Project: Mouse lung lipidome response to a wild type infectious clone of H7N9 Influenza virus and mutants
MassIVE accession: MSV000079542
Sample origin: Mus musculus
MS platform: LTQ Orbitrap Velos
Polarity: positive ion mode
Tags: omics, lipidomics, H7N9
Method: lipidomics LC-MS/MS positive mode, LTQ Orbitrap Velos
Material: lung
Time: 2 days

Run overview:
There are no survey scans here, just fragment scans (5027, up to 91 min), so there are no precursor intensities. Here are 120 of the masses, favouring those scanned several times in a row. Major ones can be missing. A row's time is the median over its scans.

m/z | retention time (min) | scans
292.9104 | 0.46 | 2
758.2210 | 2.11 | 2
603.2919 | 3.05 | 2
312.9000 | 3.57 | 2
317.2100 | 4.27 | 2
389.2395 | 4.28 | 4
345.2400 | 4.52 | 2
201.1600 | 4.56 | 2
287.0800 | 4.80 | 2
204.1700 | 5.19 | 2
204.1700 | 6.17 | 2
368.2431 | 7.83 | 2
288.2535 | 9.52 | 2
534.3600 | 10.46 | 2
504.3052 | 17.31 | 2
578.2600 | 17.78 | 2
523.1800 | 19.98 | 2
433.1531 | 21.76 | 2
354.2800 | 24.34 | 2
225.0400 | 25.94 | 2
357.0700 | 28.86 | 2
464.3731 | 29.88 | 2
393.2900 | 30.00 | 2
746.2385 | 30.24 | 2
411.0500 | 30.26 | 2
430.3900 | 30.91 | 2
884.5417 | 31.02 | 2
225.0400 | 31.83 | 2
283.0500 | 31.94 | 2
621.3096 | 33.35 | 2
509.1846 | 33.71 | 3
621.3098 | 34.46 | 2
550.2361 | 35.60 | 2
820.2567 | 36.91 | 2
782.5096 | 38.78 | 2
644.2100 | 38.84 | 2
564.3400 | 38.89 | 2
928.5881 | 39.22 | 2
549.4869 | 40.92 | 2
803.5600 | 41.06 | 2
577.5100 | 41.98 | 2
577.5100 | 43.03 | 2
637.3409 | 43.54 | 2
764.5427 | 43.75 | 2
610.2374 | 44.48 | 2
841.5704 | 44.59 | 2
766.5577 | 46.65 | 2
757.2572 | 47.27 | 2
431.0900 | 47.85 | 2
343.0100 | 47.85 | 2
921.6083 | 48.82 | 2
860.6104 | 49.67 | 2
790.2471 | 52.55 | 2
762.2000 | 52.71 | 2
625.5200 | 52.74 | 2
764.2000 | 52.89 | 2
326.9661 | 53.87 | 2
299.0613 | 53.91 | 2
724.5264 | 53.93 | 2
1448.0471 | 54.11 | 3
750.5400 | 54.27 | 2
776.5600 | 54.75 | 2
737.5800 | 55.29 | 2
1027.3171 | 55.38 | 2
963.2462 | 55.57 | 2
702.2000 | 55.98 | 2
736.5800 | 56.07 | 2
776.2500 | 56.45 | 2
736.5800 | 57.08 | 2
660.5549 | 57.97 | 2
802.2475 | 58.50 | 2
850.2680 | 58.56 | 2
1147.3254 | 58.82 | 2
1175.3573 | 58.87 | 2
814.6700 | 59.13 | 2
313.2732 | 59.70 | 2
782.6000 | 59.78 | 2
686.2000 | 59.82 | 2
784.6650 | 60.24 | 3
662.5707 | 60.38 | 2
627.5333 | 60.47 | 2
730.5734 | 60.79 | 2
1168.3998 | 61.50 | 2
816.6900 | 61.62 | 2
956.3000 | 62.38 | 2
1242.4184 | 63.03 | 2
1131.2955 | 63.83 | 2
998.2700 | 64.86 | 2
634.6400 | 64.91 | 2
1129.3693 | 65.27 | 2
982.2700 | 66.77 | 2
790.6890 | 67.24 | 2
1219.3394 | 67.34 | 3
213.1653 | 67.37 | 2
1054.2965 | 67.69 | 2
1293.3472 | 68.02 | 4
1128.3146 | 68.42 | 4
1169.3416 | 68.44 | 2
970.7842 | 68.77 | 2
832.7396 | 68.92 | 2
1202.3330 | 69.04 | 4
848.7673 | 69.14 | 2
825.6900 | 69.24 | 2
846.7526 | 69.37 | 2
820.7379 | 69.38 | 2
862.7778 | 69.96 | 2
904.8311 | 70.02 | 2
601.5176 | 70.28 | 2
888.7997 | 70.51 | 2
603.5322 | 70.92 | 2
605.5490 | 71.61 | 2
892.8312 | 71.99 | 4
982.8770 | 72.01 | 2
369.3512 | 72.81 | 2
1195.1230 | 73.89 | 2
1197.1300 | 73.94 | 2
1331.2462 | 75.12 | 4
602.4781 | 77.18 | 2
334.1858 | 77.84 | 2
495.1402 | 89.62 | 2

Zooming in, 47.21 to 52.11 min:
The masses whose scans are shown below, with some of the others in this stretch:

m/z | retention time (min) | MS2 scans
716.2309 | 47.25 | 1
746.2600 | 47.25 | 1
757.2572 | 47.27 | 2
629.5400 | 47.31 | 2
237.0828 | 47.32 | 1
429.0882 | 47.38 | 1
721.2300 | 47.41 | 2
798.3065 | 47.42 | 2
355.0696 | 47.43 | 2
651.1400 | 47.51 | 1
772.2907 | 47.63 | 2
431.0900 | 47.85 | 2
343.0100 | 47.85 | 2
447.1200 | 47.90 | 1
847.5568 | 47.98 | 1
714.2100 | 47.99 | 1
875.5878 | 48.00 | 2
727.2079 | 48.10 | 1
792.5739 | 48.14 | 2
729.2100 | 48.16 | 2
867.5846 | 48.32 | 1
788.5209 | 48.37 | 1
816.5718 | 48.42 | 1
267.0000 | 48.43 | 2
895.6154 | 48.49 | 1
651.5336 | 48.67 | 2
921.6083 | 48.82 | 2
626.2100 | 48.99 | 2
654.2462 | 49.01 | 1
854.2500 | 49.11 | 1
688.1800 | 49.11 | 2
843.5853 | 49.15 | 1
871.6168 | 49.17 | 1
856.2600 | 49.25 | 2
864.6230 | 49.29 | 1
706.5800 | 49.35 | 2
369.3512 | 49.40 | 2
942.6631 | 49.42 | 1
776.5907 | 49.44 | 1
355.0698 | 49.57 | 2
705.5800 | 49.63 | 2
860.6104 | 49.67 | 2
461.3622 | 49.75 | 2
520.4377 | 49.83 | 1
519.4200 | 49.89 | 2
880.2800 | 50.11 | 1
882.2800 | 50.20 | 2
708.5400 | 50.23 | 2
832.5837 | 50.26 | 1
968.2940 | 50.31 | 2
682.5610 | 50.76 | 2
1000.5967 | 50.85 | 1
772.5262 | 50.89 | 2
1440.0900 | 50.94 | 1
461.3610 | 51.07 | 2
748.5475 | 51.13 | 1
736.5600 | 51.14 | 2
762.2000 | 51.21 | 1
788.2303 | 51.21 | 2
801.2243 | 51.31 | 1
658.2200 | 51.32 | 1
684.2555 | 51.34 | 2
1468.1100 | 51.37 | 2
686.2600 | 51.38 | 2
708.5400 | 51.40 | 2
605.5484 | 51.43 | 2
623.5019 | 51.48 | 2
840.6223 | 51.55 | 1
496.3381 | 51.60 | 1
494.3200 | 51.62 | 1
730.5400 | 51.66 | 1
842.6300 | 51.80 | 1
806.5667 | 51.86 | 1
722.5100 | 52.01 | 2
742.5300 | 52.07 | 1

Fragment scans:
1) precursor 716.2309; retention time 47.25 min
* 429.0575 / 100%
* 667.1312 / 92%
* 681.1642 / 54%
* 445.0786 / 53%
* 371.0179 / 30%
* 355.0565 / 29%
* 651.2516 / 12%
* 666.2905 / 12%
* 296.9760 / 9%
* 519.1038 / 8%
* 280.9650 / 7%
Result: Reads as siloxane background ion. A better scan would help confirm this.

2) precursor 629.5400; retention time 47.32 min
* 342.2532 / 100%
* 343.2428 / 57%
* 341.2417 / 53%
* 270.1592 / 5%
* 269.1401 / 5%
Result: Best ion formula, uncertain: C41H71O4+. What was isolated is the M+2 isotope of that ion.

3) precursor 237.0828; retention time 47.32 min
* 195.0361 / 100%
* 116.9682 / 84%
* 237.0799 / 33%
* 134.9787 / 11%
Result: Reads as inorganic or metal-containing ion.

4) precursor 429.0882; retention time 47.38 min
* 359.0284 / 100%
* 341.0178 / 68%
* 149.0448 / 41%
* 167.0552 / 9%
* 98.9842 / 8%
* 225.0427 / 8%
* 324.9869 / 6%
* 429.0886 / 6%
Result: Reads as siloxane background ion.

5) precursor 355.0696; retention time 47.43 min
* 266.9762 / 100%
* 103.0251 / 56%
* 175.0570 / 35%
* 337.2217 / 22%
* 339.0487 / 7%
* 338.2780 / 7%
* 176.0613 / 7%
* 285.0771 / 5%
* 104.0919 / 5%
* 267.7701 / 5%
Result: Reads as siloxane background ion. A better scan would help confirm this.

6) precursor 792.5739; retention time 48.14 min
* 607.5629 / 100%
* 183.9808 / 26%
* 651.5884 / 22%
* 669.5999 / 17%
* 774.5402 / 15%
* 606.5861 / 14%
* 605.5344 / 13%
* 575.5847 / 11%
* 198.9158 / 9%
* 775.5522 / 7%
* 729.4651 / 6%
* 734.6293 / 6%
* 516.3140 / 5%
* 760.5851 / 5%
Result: Fragments are those of a phosphatidylserine. Mass fits PS 36:0, C42H82NO10P, as [M+H]+.
Peak formulas, by exact mass: 774.5402 = C42H79O10P+•; 669.5999 = C41H81O6+; 605.5344 = C35H73O7+

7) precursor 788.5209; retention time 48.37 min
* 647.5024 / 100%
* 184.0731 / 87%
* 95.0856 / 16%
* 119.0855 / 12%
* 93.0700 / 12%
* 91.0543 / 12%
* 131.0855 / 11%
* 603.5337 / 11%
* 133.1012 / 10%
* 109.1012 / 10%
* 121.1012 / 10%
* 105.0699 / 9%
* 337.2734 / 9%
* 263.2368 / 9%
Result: Ion formula C45H75NO8P+; adduct and structure open. Likely class: Glycerophospholipids.
Peak formulas, by exact mass: 647.5024 = C43H67O4+; 603.5337 = C39H71O4+; 337.2734 = C21H37O3+; 263.2368 = C18H31O+; 184.0731 = C5H15NO4P+; 133.1012 = C10H13+; 131.0855 = C10H11+; 121.1012 = C9H13+; 119.0855 = C9H11+; 109.1012 = C8H13+; 105.0699 = C8H9+; 95.0856 = C7H11+; 93.0700 = C7H9+; 91.0543 = C7H7+

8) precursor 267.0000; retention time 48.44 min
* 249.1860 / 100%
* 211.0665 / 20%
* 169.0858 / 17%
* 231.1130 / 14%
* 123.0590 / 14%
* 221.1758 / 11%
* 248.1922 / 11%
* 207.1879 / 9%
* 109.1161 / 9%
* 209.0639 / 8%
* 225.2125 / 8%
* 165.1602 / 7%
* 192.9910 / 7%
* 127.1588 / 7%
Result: Reads as inorganic or metal-containing ion. A better scan would help confirm this.

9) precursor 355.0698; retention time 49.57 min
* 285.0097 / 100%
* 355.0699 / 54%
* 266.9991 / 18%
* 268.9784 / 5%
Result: Reads as siloxane background ion.

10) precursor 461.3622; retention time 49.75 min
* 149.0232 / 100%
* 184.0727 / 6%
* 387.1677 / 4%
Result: C29H49O4+; most likely C29H48O4 as [M+H]+. No structure assigned. Likely class: Benzene and substituted derivatives.
Peak formulas, by exact mass: 149.0232 = C8H5O3+
Ranked candidates for C29H48O4 [M+H]+: 1-O-decyl 2-O-undecyl benzene-1,2-dicarboxylate, CCCCCCCCCCCOC(=O)c1ccccc1C(=O)OCCCCCCCCCC (0.16); 2-henicosoxycarbonylbenzoic acid, CCCCCCCCCCCCCCCCCCCCCOC(=O)c1ccccc1C(=O)O (0.10); 2-O-heptan-2-yl 1-O-tetradecyl benzene-1,2-dicarboxylate, CCCCCCCCCCCCCCOC(=O)c1ccccc1C(=O)OC(C)CCCCC (0.03); something else (0.71)

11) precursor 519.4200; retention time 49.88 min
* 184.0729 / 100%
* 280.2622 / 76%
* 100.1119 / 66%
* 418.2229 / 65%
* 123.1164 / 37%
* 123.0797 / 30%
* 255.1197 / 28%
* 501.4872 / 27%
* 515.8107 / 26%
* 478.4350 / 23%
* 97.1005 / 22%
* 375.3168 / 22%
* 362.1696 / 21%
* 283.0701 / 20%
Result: Low-mass fragments fit 123.1164 C9H15+, 100.1119 C6H14N+, 97.1005 C7H13+.

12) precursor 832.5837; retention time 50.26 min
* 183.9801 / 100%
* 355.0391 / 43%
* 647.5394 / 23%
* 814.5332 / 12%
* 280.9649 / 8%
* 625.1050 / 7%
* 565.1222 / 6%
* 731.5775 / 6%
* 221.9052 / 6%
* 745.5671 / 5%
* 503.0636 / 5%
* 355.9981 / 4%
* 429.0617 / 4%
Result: A weak lead: PC 40:7, C48H82NO8P, [M+H]+.

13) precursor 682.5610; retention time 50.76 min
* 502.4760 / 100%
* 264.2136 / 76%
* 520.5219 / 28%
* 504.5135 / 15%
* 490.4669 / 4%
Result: A weak lead: HexCer 34:1;O2, C40H77NO8, [M+H-H2O]+.
Peak formulas, by exact mass: 504.5135 = C34H66NO+; 502.4760 = C34H62O2+•

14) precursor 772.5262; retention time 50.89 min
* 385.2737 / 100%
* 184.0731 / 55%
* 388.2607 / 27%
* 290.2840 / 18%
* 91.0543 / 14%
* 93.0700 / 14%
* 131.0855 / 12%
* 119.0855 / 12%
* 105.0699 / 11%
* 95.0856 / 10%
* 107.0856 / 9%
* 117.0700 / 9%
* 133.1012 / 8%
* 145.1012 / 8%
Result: Ion formula C45H75NO7P+; adduct and structure open. Likely class: Glycerophospholipids.
Peak formulas, by exact mass: 388.2607 = C20H39NO4P+; 385.2737 = C25H37O3+; 290.2840 = C20H36N+; 184.0731 = C5H15NO4P+; 145.1012 = C11H13+; 133.1012 = C10H13+; 131.0855 = C10H11+; 119.0855 = C9H11+; 117.0700 = C9H9+; 107.0856 = C8H11+; 105.0699 = C8H9+; 95.0856 = C7H11+; 93.0700 = C7H9+; 91.0543 = C7H7+

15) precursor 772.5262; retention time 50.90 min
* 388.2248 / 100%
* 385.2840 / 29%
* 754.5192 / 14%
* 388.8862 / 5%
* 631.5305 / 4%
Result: Ion formula C45H75NO7P+; adduct and structure open. Likely class: Glycerophospholipids. A better scan would help confirm this.
Peak formulas, by exact mass: 754.5192 = C45H73NO6P+ (H2O lost); 388.2248 = C19H35NO5P+

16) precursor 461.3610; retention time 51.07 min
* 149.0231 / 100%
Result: Tentatively 1-O-decyl 2-O-undecyl benzene-1,2-dicarboxylate, CCCCCCCCCCCOC(=O)c1ccccc1C(=O)OCCCCCCCCCC or a related isomer (C29H48O4, [M+H]+). Likely class: Benzene and substituted derivatives.
Peak formulas, by exact mass: 149.0231 = C8H5O3+
Ranked candidates for C29H48O4 [M+H]+: 1-O-decyl 2-O-undecyl benzene-1,2-dicarboxylate, CCCCCCCCCCCOC(=O)c1ccccc1C(=O)OCCCCCCCCCC (0.33); 1-O-decyl 2-O-(9-methyldecyl) benzene-1,2-dicarboxylate, CCCCCCCCCCOC(=O)c1ccccc1C(=O)OCCCCCCCCC(C)C (0.08); 2-O-(8-methylnonyl) 1-O-undecyl benzene-1,2-dicarboxylate, CCCCCCCCCCCOC(=O)c1ccccc1C(=O)OCCCCCCCC(C)C (0.05); something else (0.54)

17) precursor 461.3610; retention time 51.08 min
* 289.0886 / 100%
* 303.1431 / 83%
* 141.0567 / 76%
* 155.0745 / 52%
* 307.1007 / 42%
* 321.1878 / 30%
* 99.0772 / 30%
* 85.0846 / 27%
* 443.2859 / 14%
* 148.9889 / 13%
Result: Best ion formula, uncertain: C29H49O4+. A better scan would help confirm this. Much of the strong signal is not assigned to this ion.

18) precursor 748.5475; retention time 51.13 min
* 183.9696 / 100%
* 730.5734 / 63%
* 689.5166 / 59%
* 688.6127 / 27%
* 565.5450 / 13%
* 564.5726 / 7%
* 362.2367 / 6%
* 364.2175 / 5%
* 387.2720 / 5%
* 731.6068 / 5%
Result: Best ion formula, uncertain: C40H79NO9P+. A better scan would help confirm this. Much of the strong signal is not assigned to this ion.

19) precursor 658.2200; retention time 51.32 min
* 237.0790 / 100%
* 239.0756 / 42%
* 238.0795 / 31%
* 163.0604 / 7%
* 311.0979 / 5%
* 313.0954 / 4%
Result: Candidate ion formulas, none certain: C29H37N3NaO13+, score 0.28.

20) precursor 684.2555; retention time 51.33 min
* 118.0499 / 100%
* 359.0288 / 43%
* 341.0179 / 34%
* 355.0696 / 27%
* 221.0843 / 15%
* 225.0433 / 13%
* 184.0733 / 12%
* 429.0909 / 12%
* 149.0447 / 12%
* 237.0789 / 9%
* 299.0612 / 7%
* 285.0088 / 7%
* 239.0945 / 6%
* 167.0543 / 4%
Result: Reads as siloxane background ion.

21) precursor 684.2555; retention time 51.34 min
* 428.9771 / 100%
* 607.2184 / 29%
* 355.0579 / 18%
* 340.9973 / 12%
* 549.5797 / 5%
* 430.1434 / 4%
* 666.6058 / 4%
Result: Reads as siloxane background ion. A better scan would help confirm this.

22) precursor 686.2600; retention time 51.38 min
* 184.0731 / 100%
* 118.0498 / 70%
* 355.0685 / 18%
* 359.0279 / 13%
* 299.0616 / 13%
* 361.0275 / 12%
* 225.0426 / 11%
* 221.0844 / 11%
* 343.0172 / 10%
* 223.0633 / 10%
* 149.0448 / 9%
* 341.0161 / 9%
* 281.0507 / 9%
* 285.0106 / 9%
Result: Low-mass fragments fit 118.0498 C4H8NO3+. Candidate ion formulas, none certain: C26H44N3O18+, score 0.45.

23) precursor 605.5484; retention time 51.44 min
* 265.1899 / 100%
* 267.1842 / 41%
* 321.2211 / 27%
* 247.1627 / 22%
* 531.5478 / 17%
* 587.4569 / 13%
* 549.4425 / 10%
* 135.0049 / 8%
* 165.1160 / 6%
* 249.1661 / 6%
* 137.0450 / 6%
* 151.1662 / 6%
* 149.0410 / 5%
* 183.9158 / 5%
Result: Ion formula C39H73O4+; adduct and structure open. A better scan would help confirm this.

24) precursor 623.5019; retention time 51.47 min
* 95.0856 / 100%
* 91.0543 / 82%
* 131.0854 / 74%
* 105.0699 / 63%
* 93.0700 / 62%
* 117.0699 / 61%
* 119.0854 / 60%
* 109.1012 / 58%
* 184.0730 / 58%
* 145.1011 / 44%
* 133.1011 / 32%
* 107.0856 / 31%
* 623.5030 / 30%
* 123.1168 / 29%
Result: The ion is best explained as C41H67O4+.
Peak formulas, by exact mass: 623.5030 = precursor; 145.1011 = C11H13+; 133.1011 = C10H13+; 131.0854 = C10H11+; 123.1168 = C9H15+; 119.0854 = C9H11+; 117.0699 = C9H9+; 109.1012 = C8H13+; 107.0856 = C8H11+; 105.0699 = C8H9+; 95.0856 = C7H11+; 93.0700 = C7H9+; 91.0543 = C7H7+

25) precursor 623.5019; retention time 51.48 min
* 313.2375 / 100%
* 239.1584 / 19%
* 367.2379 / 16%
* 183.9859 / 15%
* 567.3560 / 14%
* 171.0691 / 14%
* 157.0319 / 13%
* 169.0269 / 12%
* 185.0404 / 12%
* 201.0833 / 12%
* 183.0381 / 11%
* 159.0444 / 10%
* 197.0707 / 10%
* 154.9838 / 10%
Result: Ion formula C41H67O4+; adduct and structure open. A better scan would help confirm this.

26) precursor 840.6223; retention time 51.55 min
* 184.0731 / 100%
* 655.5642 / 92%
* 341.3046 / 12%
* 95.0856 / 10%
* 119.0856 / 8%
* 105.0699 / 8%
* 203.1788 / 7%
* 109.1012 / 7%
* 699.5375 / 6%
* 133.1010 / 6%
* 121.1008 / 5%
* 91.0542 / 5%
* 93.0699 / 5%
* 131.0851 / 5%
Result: Low-mass fragments fit 133.1010 C10H13+, 131.0851 C10H11+, 121.1008 C9H13+, 119.0856 C9H11+, 109.1012 C8H13+, 105.0699 C8H9+, 95.0856 C7H11+, 93.0699 C7H9+, 91.0542 C7H7+.

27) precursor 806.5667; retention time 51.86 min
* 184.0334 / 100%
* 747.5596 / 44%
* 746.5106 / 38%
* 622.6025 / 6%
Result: Best ion formula, uncertain: C46H81NO8P+. A better scan would help confirm this.

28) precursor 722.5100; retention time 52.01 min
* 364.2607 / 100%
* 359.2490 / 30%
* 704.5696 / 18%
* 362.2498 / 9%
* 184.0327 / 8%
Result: Ion formula C41H73NO7P+; adduct and structure open. Likely class: Glycerophospholipids. A better scan would help confirm this.
Peak formulas, by exact mass: 364.2607 = C18H39NO4P+

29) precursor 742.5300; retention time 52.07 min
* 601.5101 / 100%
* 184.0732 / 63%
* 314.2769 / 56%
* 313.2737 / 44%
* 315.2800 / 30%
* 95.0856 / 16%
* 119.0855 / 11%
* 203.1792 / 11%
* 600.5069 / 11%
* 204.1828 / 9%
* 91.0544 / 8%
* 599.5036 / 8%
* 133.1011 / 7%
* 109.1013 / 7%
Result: Best ion formula, uncertain: C41H75NO8P+. What was isolated is the M+2 isotope of that ion.

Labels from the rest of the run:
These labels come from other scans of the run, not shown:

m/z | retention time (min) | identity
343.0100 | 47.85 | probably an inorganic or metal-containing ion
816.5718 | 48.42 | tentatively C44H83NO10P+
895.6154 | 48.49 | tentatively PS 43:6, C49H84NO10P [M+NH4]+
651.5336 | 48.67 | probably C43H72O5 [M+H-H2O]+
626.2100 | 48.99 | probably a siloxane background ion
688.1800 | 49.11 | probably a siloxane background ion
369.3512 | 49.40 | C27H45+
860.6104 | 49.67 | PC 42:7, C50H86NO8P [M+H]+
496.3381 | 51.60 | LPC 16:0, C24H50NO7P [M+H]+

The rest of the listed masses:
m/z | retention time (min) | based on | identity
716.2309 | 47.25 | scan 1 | probably a siloxane background ion
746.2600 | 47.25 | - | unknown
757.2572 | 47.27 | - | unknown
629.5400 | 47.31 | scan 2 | perhaps an isotope peak of C41H71O4+
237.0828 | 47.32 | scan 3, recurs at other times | probably an inorganic or metal-containing ion (perhaps background, or a peak's tail)
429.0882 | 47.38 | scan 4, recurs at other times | probably a siloxane background ion (perhaps background, or a peak's tail)
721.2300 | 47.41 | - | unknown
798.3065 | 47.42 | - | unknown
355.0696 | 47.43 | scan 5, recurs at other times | probably a siloxane background ion (perhaps background, or a peak's tail)
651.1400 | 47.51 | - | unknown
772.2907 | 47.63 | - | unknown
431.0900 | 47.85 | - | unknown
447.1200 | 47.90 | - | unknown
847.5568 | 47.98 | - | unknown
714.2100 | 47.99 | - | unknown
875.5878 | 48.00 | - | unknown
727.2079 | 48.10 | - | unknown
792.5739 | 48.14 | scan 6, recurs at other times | PS 36:0, C42H82NO10P [M+H]+ (perhaps background, or a peak's tail)
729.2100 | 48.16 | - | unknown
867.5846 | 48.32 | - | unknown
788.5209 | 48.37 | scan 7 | C45H75NO8P+
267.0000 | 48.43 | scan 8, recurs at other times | probably an inorganic or metal-containing ion (perhaps background, or a peak's tail)
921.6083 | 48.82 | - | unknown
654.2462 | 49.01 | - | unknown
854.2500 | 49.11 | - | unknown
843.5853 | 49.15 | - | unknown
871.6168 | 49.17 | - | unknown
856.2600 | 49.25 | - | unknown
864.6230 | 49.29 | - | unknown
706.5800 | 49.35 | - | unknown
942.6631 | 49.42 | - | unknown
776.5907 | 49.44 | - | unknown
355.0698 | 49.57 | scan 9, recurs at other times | probably a siloxane background ion (perhaps background, or a peak's tail)
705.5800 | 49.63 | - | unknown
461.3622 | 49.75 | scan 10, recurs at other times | probably C29H48O4 [M+H]+ (perhaps background, or a peak's tail)
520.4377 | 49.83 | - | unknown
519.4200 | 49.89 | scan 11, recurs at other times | unknown (perhaps background, or a peak's tail)
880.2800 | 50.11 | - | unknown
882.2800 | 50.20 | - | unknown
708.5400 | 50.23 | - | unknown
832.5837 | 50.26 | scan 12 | tentatively PC 40:7, C48H82NO8P [M+H]+
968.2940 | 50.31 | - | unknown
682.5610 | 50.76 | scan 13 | tentatively HexCer 34:1;O2, C40H77NO8 [M+H-H2O]+
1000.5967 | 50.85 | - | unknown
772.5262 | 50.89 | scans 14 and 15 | C45H75NO7P+
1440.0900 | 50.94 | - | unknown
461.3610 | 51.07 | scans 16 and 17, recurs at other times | tentatively 1-O-decyl 2-O-undecyl benzene-1,2-dicarboxylate or an isomer, C29H48O4 [M+H]+, usually a lab contaminant (perhaps background, or a peak's tail)
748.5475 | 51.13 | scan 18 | tentatively C40H79NO9P+ (the spectrum may be mixed)
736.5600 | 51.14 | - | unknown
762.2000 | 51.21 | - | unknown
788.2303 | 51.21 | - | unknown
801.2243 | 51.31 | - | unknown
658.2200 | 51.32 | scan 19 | unknown
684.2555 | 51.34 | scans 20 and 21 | probably a siloxane background ion
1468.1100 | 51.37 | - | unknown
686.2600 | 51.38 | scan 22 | unknown
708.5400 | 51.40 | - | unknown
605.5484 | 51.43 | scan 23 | probably C39H73O4+
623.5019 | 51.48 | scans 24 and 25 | C41H67O4+
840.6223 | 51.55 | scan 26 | unknown
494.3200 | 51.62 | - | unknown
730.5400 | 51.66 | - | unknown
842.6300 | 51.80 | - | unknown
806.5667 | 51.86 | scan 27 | tentatively C46H81NO8P+
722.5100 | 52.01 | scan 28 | probably C41H73NO7P+
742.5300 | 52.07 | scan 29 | perhaps an isotope peak of C41H75NO8P+